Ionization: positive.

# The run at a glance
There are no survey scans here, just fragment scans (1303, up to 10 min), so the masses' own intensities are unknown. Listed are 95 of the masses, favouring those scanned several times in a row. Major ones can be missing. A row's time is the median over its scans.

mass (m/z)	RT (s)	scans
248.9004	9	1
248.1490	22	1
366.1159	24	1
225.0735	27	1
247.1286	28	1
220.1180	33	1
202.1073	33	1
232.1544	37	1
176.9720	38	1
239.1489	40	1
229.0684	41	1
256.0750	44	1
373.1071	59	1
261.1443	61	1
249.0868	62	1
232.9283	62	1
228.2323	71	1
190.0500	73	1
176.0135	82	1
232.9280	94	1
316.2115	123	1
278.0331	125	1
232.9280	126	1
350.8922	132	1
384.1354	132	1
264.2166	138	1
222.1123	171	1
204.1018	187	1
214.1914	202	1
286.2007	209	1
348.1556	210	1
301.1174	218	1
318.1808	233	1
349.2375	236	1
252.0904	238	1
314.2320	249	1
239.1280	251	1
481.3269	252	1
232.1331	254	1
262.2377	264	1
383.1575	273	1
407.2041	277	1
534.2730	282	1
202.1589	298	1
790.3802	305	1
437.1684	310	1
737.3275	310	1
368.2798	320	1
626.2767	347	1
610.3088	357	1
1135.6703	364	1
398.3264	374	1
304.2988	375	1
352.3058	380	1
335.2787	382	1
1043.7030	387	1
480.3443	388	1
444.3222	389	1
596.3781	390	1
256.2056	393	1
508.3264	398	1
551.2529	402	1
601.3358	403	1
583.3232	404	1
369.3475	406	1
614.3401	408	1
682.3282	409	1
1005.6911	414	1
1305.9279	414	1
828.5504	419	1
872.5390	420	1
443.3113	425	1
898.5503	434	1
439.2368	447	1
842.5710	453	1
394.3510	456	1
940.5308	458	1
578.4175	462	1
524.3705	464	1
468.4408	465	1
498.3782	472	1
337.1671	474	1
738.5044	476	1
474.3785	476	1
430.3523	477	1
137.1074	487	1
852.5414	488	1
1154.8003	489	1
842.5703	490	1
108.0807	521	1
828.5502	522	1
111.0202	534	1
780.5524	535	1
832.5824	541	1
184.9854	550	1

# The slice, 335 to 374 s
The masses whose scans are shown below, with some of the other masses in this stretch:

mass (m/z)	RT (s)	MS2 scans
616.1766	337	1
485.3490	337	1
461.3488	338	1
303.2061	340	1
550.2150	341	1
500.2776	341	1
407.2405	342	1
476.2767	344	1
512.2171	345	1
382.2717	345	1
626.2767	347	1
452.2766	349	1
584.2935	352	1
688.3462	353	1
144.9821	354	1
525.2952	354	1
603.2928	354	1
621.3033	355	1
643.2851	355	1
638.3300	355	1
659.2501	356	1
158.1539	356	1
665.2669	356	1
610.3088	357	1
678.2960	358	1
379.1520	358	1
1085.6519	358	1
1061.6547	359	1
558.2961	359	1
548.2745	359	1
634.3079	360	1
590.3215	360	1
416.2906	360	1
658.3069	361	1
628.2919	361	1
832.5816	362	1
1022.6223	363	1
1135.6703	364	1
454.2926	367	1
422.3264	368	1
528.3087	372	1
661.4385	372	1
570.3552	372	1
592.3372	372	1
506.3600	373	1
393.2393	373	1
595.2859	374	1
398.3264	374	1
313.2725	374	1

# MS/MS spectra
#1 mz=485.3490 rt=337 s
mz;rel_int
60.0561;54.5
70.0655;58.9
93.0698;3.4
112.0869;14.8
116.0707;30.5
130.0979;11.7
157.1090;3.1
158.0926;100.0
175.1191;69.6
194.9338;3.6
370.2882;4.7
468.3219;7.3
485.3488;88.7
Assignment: C28H45N4O3+; most likely C28H44N4O3 as [M+H]+. No structure assigned. Class: Carboxylic acids and derivatives.
Peak formulas, by exact mass: 485.3488 C28H45N4O3+ (precursor); 468.3219 C28H42N3O3+ (loss of NH3); 175.1191 C6H15N4O2+; 158.0926 C6H12N3O2+; 130.0979 C5H12N3O+; 116.0707 C5H10NO2+; 112.0869 C5H10N3+; 70.0655 C4H8N+

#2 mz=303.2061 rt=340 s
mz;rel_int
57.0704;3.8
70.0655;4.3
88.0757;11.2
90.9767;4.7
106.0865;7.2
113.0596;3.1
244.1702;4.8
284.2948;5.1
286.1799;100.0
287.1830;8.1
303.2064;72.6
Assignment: Tentative composition C18H27N2O2+.
Peak formulas, by exact mass: 303.2064 C18H27N2O2+ (precursor); 286.1799 C18H24NO2+ (loss of NH3); 244.1702 C16H22NO+ (loss of C2H5NO); 106.0865 C4H12NO2+; 88.0757 C4H10NO+; 70.0655 C4H8N+

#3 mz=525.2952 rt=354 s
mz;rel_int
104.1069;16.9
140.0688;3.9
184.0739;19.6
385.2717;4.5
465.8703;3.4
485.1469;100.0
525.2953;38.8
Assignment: Tentative composition C26H47NaO7P+. This ion alone may not settle the call. Some main peaks are unassigned, so the spectrum may be mixed.

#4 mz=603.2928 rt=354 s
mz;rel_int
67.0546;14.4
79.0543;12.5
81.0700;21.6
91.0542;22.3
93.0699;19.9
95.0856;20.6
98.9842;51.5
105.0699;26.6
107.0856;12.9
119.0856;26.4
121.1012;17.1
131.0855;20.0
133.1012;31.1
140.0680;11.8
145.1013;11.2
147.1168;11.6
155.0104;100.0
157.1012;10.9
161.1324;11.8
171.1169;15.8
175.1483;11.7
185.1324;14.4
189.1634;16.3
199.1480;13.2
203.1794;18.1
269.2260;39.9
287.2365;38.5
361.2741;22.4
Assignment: Tentative composition C29H48O11P+.
Peak formulas, by exact mass: 361.2741 C23H37O3+; 287.2365 C20H31O+; 269.2260 C20H29+; 203.1794 C15H23+; 199.1480 C15H19+; 189.1634 C14H21+; 185.1324 C14H17+; 175.1483 C13H19+; 171.1169 C13H15+; 161.1324 C12H17+; 157.1012 C12H13+; 155.0104 C3H8O5P+; 147.1168 C11H15+; 145.1013 C11H13+; 133.1012 C10H13+; 131.0855 C10H11+; 121.1012 C9H13+; 119.0856 C9H11+; 107.0856 C8H11+; 105.0699 C8H9+; 98.9842 H4O4P+; 95.0856 C7H11+; 93.0699 C7H9+; 91.0542 C7H7+; 81.0700 C6H9+; 79.0543 C6H7+; 67.0546 C5H7+

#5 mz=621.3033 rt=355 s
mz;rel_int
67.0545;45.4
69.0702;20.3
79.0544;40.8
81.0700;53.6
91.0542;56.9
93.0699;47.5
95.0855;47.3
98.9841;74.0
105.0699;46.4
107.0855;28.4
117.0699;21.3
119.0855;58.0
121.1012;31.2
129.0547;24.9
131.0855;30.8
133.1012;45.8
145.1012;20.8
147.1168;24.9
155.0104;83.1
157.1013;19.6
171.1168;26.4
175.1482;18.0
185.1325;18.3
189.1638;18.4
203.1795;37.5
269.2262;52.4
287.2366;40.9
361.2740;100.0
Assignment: Tentatively the lipid LPI 20:4 (C29H49O12P, [M+H]+).
Peak formulas, by exact mass: 361.2740 C23H37O3+; 287.2366 C20H31O+; 269.2262 C20H29+; 203.1795 C15H23+; 189.1638 C14H21+; 185.1325 C14H17+; 175.1482 C13H19+; 171.1168 C13H15+; 157.1013 C12H13+; 155.0104 C3H8O5P+; 147.1168 C11H15+; 145.1012 C11H13+; 133.1012 C10H13+; 131.0855 C10H11+; 129.0547 C6H9O3+; 121.1012 C9H13+; 119.0855 C9H11+; 117.0699 C9H9+; 107.0855 C8H11+; 105.0699 C8H9+; 98.9841 H4O4P+; 95.0855 C7H11+; 93.0699 C7H9+; 91.0542 C7H7+; 81.0700 C6H9+; 79.0544 C6H7+; 69.0702 C5H9+; 67.0545 C5H7+

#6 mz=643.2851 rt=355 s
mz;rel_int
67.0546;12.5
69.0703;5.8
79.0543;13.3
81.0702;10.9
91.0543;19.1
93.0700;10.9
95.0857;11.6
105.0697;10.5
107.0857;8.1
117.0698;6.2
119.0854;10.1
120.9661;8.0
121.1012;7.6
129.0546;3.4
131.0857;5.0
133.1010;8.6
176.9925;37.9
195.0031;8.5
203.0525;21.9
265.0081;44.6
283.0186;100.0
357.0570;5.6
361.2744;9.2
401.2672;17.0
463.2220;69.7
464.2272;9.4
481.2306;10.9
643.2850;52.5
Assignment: Elutes with scan 5, and together they fit one molecule, C29H49O12P, as [M+H]+ there and [M+Na]+ here. Tentatively the lipid LPI 20:4 (C29H49O12P, [M+Na]+).
Peak formulas, by exact mass: 643.2850 C29H49NaO12P+ (precursor); 463.2220 C23H37NaO6P+; 361.2744 C23H37O3+; 283.0186 C6H13NaO9P+; 265.0081 C6H11NaO8P+; 203.0525 C6H12NaO6+; 195.0031 C3H9NaO6P+; 176.9925 C3H7NaO5P+; 133.1010 C10H13+; 131.0857 C10H11+; 121.1012 C9H13+; 119.0854 C9H11+; 117.0698 C9H9+; 107.0857 C8H11+; 105.0697 C8H9+; 95.0857 C7H11+; 93.0700 C7H9+; 91.0543 C7H7+; 81.0702 C6H9+; 79.0543 C6H7+; 69.0703 C5H9+; 67.0546 C5H7+

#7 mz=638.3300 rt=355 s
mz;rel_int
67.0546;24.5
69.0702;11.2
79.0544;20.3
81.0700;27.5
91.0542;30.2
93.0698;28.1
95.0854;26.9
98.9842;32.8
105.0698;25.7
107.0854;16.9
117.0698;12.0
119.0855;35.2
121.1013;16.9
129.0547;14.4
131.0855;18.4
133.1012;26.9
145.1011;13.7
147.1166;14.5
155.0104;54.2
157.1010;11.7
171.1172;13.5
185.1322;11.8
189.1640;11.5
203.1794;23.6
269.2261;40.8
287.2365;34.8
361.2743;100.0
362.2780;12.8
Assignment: Appears at about the same time as scan 5, and together they fit one molecule, C29H49O12P, as [M+H]+ there and [M+NH4]+ here. Tentatively the lipid LPI 20:4 (C29H49O12P, [M+NH4]+).
Peak formulas, by exact mass: 361.2743 C23H37O3+; 287.2365 C20H31O+; 269.2261 C20H29+; 203.1794 C15H23+; 189.1640 C14H21+; 185.1322 C14H17+; 171.1172 C13H15+; 157.1010 C12H13+; 155.0104 C3H8O5P+; 147.1166 C11H15+; 145.1011 C11H13+; 133.1012 C10H13+; 131.0855 C10H11+; 129.0547 C6H9O3+; 121.1013 C9H13+; 119.0855 C9H11+; 117.0698 C9H9+; 107.0854 C8H11+; 105.0698 C8H9+; 98.9842 H4O4P+; 95.0854 C7H11+; 93.0698 C7H9+; 91.0542 C7H7+; 81.0700 C6H9+; 79.0544 C6H7+; 69.0702 C5H9+; 67.0546 C5H7+

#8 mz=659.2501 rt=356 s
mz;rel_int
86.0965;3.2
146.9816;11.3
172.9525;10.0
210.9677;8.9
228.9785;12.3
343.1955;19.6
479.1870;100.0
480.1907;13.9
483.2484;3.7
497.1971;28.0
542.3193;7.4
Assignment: Losses from the precursor: C6H10O5 to 497.1971, C6H12O6 to 479.1870.

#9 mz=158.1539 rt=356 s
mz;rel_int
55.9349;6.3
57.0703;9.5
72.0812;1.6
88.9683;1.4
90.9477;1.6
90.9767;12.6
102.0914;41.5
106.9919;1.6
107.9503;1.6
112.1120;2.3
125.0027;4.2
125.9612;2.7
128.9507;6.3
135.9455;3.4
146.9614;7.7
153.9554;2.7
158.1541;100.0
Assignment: C9H20NO+; most likely C9H19NO as [M+H]+. No structure assigned.
Peak formulas, by exact mass: 158.1541 C9H20NO+ (precursor); 112.1120 C7H14N+ (loss of C2H6O); 102.0914 C5H12NO+ (loss of C4H8); 57.0703 C4H9+
Structure candidates for C9H19NO [M+H]+, most likely first: 3-methyl-N-(2-methylpropyl)butanamide, CC(C)CNC(=O)CC(C)C (0.06); N-(2-methylpropyl)pentanamide, CCCCC(=O)NCC(C)C (0.06); N,N-dibutylformamide, CCCCN(C=O)CCCC (0.05); not listed (0.83)

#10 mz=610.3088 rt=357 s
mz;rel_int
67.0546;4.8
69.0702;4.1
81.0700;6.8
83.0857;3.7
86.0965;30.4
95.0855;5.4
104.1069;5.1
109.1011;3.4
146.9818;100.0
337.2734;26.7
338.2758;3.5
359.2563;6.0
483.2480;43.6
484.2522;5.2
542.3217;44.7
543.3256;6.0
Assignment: Small ions: 104.1069 C5H14NO+, 95.0855 C7H11+, 86.0965 C5H12N+, 81.0700 C6H9+.

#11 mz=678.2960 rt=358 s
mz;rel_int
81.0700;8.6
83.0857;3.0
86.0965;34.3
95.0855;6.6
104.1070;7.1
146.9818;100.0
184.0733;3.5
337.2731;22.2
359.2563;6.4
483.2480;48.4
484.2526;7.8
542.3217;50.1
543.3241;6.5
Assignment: Small ions: 104.1070 C5H14NO+, 95.0855 C7H11+, 86.0965 C5H12N+, 81.0700 C6H9+.

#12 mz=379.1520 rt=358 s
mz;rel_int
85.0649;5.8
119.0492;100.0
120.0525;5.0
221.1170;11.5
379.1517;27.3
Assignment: C21H24NaO5+; most likely C21H24O5 as [M+Na]+. No structure assigned.
Peak formulas, by exact mass: 379.1517 C21H24NaO5+ (precursor); 221.1170 C13H17O3+; 119.0492 C8H7O+; 85.0649 C5H9O+

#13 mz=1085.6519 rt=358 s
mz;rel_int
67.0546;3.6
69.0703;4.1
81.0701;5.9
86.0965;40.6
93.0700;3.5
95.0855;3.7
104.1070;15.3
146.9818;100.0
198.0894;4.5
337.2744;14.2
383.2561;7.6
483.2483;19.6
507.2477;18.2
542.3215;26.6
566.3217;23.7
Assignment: Small ions: 104.1070 C5H14NO+, 86.0965 C5H12N+, 81.0701 C6H9+. Possible markers: 104.1070 (choline).

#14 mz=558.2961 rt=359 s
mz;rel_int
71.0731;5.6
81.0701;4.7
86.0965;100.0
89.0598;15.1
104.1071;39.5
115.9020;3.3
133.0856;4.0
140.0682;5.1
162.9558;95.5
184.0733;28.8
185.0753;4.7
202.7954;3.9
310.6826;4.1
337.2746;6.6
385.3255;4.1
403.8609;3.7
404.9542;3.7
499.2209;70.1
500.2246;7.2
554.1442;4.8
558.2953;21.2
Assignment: Probably LPC 18:2, C26H50NO7P, as [M+K]+.
Peak formulas, by exact mass: 558.2953 C26H50KNO7P+ (precursor); 499.2209 C23H41KO7P+ (loss of C3H9N); 337.2746 C21H37O3+; 162.9558 C2H5KO4P+; 104.1071 C5H14NO+; 86.0965 C5H12N+; 81.0701 C6H9+

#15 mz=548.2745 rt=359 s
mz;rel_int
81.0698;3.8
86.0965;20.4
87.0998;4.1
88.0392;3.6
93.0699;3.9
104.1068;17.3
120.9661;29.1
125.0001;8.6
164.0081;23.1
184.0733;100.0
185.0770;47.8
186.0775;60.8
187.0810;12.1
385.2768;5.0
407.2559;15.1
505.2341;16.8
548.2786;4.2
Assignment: Tentative composition C27H44NNaO7P+. Class: Glycerophospholipids.
Peak formulas, by exact mass: 548.2786 C27H44NNaO7P+ (precursor); 505.2341 C25H39NaO7P+ (loss of C2H5N); 407.2559 C25H36NaO3+; 164.0081 C2H8NNaO4P+; 104.1068 C5H14NO+; 86.0965 C5H12N+

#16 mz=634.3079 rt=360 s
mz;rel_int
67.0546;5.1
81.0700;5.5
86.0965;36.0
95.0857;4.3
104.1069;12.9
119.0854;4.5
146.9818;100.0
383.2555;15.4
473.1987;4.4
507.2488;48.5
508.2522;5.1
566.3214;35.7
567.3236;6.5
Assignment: Small ions: 104.1069 C5H14NO+, 86.0965 C5H12N+, 81.0700 C6H9+, 67.0546 C5H7+. Possible markers: 86.0965 (leucine or isoleucine immonium).

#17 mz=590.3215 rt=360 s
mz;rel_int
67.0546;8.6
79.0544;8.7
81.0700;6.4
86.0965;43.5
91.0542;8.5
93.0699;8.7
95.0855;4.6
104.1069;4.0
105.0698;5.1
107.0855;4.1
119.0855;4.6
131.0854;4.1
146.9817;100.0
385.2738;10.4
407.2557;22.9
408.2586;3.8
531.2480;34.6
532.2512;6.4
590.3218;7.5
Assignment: Tentatively the lipid LPC 22:6 (C30H50NO7P, [M+Na]+).
Peak formulas, by exact mass: 590.3218 C30H50NNaO7P+ (precursor); 531.2480 C27H41NaO7P+ (loss of C3H9N); 385.2738 C25H37O3+; 146.9817 C2H5NaO4P+; 131.0854 C10H11+; 119.0855 C9H11+; 107.0855 C8H11+; 105.0698 C8H9+; 104.1069 C5H14NO+; 95.0855 C7H11+; 93.0699 C7H9+; 91.0542 C7H7+; 86.0965 C5H12N+; 81.0700 C6H9+; 79.0544 C6H7+; 67.0546 C5H7+

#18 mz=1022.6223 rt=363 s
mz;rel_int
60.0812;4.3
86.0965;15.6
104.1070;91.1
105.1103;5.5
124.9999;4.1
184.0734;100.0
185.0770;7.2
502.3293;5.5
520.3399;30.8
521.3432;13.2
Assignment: Small ions: 104.1070 C5H14NO+, 86.0965 C5H12N+. Possible markers: 104.1070 (choline).

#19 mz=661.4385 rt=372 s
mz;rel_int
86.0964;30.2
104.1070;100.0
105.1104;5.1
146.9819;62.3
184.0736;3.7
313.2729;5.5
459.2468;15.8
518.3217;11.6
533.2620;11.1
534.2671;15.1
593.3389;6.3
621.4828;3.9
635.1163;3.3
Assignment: Small ions: 104.1070 C5H14NO+, 86.0964 C5H12N+. Possible markers: 104.1070 (choline).

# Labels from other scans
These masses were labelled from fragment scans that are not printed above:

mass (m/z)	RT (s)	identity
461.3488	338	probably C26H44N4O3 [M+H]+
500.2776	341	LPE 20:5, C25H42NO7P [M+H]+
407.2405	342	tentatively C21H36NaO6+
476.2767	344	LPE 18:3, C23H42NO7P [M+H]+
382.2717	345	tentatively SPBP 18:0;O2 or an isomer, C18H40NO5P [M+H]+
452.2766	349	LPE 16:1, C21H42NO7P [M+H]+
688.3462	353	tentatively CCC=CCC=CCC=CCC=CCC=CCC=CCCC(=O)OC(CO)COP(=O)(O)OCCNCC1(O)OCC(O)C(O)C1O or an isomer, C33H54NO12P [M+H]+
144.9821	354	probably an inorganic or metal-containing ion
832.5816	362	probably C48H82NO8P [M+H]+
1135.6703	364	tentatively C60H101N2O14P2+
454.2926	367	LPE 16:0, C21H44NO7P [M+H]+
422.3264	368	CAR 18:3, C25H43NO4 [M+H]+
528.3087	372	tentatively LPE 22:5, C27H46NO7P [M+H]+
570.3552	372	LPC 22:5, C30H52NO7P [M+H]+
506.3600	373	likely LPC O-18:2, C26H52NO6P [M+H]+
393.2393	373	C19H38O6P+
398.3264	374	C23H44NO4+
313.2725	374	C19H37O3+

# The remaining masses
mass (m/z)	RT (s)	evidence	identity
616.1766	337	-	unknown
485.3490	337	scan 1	probably C28H44N4O3 [M+H]+
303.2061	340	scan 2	tentatively C18H27N2O2+
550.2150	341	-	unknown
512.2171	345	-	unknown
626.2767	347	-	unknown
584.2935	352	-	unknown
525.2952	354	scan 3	tentatively C26H47NaO7P+ (the spectrum may be mixed)
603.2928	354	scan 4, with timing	probably [M+H-H2O]+ of the molecule that gives 621.3033 (tentatively LPI 20:4)
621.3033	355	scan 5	tentatively LPI 20:4, C29H49O12P [M+H]+
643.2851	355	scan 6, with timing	probably [M+Na]+ of the molecule that gives 621.3033 (tentatively LPI 20:4)
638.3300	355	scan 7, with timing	probably [M+NH4]+ of the molecule that gives 621.3033 (tentatively LPI 20:4)
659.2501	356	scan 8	unknown
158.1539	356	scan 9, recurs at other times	probably C9H19NO [M+H]+ (perhaps background, or a peak's tail)
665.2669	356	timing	probably [M+2Na-H]+ of the molecule that gives 621.3033 (tentatively LPI 20:4)
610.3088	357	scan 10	unknown
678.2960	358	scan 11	unknown
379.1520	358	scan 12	probably C21H24O5 [M+Na]+
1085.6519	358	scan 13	unknown
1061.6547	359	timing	probably [2M+Na]+ of the molecule that gives 558.2961 (likely LPC 18:2)
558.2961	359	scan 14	likely LPC 18:2, C26H50NO7P [M+K]+
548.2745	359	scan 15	tentatively C27H44NNaO7P+
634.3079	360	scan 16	unknown
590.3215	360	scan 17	tentatively LPC 22:6, C30H50NO7P [M+Na]+
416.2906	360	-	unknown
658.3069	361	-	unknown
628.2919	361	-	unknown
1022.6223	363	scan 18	unknown
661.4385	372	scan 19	unknown
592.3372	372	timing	probably [M+Na]+ of the molecule that gives 570.3552 (LPC 22:5)
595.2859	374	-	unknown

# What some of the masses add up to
- At 355 s, 5 masses probably come from one molecule, tentatively LPI 20:4 (C29H49O12P): 621.3033 [M+H]+, 643.2851 [M+Na]+, 638.3300 [M+NH4]+, 603.2928 [M+H-H2O]+ and 665.2669 [M+2Na-H]+.
- At 359 s, 2 masses probably come from one molecule, likely LPC 18:2 (C26H50NO7P): 558.2961 [M+K]+ and 1061.6547 [2M+Na]+.
- At 372 s, 2 masses probably come from one molecule, LPC 22:5 (C30H52NO7P): 570.3552 [M+H]+ and 592.3372 [M+Na]+.